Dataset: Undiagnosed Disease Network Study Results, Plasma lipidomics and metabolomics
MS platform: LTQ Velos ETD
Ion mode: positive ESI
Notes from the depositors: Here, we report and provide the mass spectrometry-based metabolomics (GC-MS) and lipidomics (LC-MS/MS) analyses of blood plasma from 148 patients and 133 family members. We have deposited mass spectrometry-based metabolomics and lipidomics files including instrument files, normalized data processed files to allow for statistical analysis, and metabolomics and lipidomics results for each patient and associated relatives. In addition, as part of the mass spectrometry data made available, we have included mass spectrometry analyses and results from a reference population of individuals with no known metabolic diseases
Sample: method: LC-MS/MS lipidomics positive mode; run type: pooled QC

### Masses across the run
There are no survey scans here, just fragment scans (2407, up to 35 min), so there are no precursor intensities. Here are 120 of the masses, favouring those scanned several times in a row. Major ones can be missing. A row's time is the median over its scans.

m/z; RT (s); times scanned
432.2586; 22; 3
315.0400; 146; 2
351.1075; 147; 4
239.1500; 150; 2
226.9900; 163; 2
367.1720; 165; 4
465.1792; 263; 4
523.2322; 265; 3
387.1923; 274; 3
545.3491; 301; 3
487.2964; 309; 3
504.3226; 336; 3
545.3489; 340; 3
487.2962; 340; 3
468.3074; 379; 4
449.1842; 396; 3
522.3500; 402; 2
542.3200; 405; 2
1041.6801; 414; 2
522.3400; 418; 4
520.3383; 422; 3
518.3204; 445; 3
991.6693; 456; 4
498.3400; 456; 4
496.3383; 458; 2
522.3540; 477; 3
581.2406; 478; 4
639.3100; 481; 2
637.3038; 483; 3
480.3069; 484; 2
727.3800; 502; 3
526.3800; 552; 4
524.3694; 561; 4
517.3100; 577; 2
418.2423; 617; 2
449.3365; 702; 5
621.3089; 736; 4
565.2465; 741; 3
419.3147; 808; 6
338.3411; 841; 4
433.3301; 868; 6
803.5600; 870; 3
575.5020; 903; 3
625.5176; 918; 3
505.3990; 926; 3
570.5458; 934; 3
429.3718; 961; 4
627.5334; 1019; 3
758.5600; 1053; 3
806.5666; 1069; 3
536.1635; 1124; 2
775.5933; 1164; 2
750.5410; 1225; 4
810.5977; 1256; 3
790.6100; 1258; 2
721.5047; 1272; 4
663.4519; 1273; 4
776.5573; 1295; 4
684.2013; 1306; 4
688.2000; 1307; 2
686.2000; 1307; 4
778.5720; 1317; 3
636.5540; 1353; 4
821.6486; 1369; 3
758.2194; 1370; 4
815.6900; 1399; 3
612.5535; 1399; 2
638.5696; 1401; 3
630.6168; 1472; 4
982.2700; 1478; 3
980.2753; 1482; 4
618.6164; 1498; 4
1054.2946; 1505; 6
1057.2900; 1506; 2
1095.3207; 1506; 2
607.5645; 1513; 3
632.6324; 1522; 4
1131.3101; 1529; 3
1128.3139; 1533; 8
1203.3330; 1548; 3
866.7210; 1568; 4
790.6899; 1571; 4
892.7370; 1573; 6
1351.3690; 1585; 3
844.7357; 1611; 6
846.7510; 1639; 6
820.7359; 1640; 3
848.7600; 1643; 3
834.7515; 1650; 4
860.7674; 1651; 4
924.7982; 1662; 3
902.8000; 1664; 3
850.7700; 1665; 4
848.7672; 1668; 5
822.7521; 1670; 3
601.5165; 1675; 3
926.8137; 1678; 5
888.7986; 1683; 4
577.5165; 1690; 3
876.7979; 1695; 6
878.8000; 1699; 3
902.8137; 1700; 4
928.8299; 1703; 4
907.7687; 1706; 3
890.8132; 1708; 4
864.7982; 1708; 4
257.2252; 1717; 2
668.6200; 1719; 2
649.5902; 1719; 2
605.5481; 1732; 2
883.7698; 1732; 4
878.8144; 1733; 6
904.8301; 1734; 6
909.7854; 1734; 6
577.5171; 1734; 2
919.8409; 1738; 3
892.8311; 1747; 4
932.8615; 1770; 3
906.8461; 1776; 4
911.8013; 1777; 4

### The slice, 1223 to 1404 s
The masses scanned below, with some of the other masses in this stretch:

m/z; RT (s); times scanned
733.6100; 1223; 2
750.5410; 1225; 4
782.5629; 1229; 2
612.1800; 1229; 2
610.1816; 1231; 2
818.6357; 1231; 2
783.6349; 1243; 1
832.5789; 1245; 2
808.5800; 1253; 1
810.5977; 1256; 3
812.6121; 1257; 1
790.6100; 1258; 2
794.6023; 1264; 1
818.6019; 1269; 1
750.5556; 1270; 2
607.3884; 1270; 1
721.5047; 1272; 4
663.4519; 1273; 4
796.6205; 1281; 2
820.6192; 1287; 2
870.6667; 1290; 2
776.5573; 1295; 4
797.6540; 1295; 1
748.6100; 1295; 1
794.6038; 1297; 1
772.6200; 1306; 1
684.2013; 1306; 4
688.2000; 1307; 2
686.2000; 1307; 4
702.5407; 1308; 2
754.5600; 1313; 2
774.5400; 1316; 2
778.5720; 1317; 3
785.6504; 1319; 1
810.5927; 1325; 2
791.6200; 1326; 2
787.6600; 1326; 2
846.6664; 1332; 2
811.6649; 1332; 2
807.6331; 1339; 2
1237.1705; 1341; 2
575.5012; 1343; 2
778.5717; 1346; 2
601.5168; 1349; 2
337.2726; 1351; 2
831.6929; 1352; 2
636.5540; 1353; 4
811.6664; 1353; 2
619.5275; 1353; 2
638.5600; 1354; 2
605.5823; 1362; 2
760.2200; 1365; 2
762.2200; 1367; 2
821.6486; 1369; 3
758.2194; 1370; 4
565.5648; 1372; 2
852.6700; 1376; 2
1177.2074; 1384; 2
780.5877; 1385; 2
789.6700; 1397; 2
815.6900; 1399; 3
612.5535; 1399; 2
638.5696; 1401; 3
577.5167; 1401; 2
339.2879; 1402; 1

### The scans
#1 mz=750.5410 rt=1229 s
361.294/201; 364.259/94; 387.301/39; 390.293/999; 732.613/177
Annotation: Tentative composition C43H77NO7P+. A better scan would help confirm this.
Peak assignments:
- 364.259 C18H39NO4P+

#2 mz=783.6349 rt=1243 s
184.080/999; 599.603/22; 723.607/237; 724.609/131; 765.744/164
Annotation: The ion is C45H88N2O6P+. A better scan would help confirm this.

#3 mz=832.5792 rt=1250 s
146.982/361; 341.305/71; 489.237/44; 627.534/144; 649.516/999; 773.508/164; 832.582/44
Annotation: A weak lead: PC 38:4, C46H84NO8P, [M+Na]+.
Peak assignments:
- 146.982 C2H5NaO4P+
- 341.305 C21H41O3+
- 489.237 C25H39NaO6P+
- 627.534 C41H71O4+
- 773.508 C43H75NaO8P+ loss of C3H9N
- 832.582 C46H84NNaO8P+ (precursor)

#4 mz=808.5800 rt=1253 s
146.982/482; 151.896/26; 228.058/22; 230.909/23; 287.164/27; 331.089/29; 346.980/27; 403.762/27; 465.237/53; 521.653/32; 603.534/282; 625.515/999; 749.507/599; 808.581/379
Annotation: Tentative composition C44H84NNaO8P+. Likely class: Glycerophospholipids.
Peak assignments:
- 146.982 C2H5NaO4P+
- 465.237 C23H39NaO6P+
- 749.507 C41H75NaO8P+ loss of C3H9N
- 808.581 C44H84NNaO8P+ (precursor)

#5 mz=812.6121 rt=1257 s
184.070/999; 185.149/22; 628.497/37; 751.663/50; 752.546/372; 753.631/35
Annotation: Tentative composition C46H87NO8P+. A better scan would help confirm this.

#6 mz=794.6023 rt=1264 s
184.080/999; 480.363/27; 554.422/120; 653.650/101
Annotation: Tentative composition C46H85NO7P+. A better scan would help confirm this. Much of the strong signal is not assigned to this ion.

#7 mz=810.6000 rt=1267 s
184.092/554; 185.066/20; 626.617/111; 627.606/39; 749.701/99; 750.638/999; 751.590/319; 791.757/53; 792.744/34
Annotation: The ion is C46H85NO8P+. A better scan would help confirm this. Much of the strong signal is not assigned to this ion.

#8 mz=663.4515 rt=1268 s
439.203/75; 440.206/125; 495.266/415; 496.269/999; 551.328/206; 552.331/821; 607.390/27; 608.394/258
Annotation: [M+H]+ of C42H63O4P, probably Tris(2,4-di-tert-butylphenyl)phosphate, CC(C)(C)c1ccc(OP(=O)(Oc2ccc(C(C)(C)C)cc2C(C)(C)C)Oc2ccc(C(C)(C)C)cc2C(C)(C)C)c(C(C)(C)C)c1.

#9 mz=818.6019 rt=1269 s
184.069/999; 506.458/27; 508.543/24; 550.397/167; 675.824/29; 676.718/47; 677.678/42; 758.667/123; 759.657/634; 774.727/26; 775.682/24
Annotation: Tentative composition C48H85NO7P+. A better scan would help confirm this. Much of the strong signal is not assigned to this ion.

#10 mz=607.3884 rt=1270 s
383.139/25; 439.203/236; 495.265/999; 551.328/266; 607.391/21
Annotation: Ion C38H56O4P+, likely [M+H]+ of C38H55O4P; structure open. Likely class: Organic phosphoric acids and derivatives.
Candidates for C38H55O4P [M+H]+, with the chance of each:
- CC(C)(C)c1ccc(OP(=O)(Oc2ccc(C(C)(C)C)cc2C(C)(C)C)Oc2ccc(C(C)(C)C)cc2C(C)(C)C)cc1 (in silico), p=16%
- (2-tert-butylphenyl) bis(2,4-ditert-butylphenyl) phosphate, CC(C)(C)c1ccc(OP(=O)(Oc2ccccc2C(C)(C)C)Oc2ccc(C(C)(C)C)cc2C(C)(C)C)c(C(C)(C)C)c1, p=4%
- something else, p=80%
Peak assignments:
- 439.203 C26H32O4P+
- 495.265 C30H40O4P+
- 551.328 C34H48O4P+ loss of C4H8
- 607.391 C38H56O4P+ (precursor)

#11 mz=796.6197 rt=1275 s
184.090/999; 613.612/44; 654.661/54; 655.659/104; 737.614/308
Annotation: Tentative composition C46H87NO7P+.

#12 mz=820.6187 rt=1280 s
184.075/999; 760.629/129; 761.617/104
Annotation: Ion C48H87NO7P+, likely [M+H]+ of C48H86NO7P; structure open. Likely class: Glycerophospholipids.
Peak assignments:
- 184.075 C12H10NO+
- 761.617 C47H86O5P+ loss of CHNO2

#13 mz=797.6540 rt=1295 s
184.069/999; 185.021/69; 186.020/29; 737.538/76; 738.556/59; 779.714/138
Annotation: Tentative composition C46H90N2O6P+. A better scan would help confirm this.

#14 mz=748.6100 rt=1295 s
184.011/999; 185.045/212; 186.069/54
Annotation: Tentative composition C42H85NO7P+. What was isolated is the M+2 isotope of that ion.

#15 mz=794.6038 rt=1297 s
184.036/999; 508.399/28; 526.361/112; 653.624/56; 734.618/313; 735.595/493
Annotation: Tentative composition C46H85NO7P+.

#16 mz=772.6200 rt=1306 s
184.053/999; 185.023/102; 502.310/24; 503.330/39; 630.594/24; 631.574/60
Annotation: Ion C44H87NO7P+, likely [M+H]+ of C44H86NO7P; structure open. A better scan would help confirm this.

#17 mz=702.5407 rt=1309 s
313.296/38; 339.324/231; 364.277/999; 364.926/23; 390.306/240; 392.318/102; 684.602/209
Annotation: The ion is C39H77NO7P+. Likely class: Glycerophospholipids. A better scan would help confirm this.
Peak assignments:
- 339.324 C22H43O2+

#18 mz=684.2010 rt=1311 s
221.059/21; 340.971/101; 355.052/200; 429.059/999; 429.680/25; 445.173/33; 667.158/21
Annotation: Likely siloxane background ion. A better scan would help confirm this.

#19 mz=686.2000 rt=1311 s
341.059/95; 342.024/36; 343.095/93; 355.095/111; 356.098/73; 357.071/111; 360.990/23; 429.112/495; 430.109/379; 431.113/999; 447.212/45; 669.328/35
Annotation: Likely siloxane background ion. A better scan would help confirm this.

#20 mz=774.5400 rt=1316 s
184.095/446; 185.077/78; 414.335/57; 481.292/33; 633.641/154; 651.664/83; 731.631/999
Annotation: Tentative composition C43H78NNaO7P+. A better scan would help confirm this. Much of the strong signal is not assigned to this ion.

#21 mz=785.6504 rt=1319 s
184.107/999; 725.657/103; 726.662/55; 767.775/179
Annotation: Tentative composition C45H90N2O6P+. Much of the strong signal is not assigned to this ion.

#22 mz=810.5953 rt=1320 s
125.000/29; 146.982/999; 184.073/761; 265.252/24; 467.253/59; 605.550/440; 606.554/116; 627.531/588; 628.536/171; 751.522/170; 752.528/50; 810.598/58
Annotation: The ion is C44H86NNaO8P+. A better scan would help confirm this.
Peak assignments:
- 146.982 C2H5NaO4P+
- 467.253 C23H41NaO6P+
- 605.550 C39H73O4+
- 751.522 C41H77NaO8P+ loss of C3H9N
- 810.598 C44H86NNaO8P+ (precursor)

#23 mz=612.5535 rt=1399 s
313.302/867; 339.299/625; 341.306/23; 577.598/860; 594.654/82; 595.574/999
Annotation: The ion is C37H74NO5+. A better scan would help confirm this. Much of the strong signal is not assigned to this ion.

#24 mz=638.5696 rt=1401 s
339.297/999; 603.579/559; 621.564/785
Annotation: The ion is C39H76NO5+. A better scan would help confirm this. Much of the strong signal is not assigned to this ion.

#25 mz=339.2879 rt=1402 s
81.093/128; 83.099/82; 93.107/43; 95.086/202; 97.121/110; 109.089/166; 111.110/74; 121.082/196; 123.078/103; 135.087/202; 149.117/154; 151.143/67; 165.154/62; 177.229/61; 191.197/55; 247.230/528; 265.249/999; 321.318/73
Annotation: Tentative composition C21H39O3+. A better scan would help confirm this.

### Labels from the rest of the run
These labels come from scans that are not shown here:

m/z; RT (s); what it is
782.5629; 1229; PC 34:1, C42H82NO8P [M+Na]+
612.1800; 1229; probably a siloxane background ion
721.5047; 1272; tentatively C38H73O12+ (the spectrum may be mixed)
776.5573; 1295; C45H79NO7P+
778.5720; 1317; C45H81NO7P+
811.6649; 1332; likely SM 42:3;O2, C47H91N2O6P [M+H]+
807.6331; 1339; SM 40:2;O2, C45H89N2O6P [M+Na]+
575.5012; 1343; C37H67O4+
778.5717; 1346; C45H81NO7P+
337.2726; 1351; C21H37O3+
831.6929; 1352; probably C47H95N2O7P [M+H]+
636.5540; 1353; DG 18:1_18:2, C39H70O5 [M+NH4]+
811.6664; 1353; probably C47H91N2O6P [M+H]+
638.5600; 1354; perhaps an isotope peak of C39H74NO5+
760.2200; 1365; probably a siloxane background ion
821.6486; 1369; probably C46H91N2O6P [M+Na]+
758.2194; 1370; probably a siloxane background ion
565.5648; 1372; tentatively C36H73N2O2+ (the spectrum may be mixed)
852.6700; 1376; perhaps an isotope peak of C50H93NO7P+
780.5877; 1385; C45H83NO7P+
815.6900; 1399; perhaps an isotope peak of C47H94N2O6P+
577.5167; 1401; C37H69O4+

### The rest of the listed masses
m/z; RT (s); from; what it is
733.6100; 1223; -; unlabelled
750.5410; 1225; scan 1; tentatively C43H77NO7P+
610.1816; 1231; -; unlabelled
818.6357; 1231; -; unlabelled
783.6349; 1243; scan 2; probably C45H88N2O6P+
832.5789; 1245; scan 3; tentatively PC 38:4, C46H84NO8P [M+Na]+
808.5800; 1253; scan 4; tentatively C44H84NNaO8P+
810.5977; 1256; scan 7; probably C46H85NO8P+ (the spectrum may be mixed)
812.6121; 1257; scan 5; tentatively C46H87NO8P+
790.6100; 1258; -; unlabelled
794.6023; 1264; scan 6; tentatively C46H85NO7P+ (the spectrum may be mixed)
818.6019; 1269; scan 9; tentatively C48H85NO7P+ (the spectrum may be mixed)
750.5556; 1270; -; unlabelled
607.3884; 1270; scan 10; probably C38H55O4P [M+H]+
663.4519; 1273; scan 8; likely Tris(2,4-di-tert-butylphenyl)phosphate, C42H63O4P [M+H]+, usually a lab contaminant
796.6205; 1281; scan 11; tentatively C46H87NO7P+
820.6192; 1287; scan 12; probably C48H86NO7P [M+H]+
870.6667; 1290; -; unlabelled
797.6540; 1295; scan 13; tentatively C46H90N2O6P+
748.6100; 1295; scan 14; perhaps an isotope peak of C42H85NO7P+
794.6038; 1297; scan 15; tentatively C46H85NO7P+
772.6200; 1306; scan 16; probably C44H86NO7P [M+H]+
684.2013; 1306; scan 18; probably a siloxane background ion
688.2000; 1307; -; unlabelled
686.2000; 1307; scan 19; probably a siloxane background ion
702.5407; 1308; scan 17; probably C39H77NO7P+
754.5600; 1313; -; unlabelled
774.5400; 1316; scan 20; tentatively C43H78NNaO7P+ (the spectrum may be mixed)
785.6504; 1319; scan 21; tentatively C45H90N2O6P+ (the spectrum may be mixed)
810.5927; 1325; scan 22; probably C44H86NNaO8P+
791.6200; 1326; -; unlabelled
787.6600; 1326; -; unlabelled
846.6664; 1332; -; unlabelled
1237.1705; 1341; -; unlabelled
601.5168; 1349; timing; probably [M+H-H2O]+ of the molecule that gives 636.5540 (DG 18:1_18:2)
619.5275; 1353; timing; probably [M+H]+ of the molecule that gives 636.5540 (DG 18:1_18:2)
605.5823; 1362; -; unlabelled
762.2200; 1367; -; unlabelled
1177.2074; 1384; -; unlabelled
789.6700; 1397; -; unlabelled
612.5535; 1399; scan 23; probably C37H74NO5+ (the spectrum may be mixed)
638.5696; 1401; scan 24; probably C39H76NO5+ (the spectrum may be mixed)
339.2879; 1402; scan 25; tentatively C21H39O3+

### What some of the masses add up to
- At 1353 s, 3 masses probably come from one molecule, DG 18:1_18:2 (C39H70O5): 636.5540 [M+NH4]+, 619.5275 [M+H]+ and 601.5168 [M+H-H2O]+.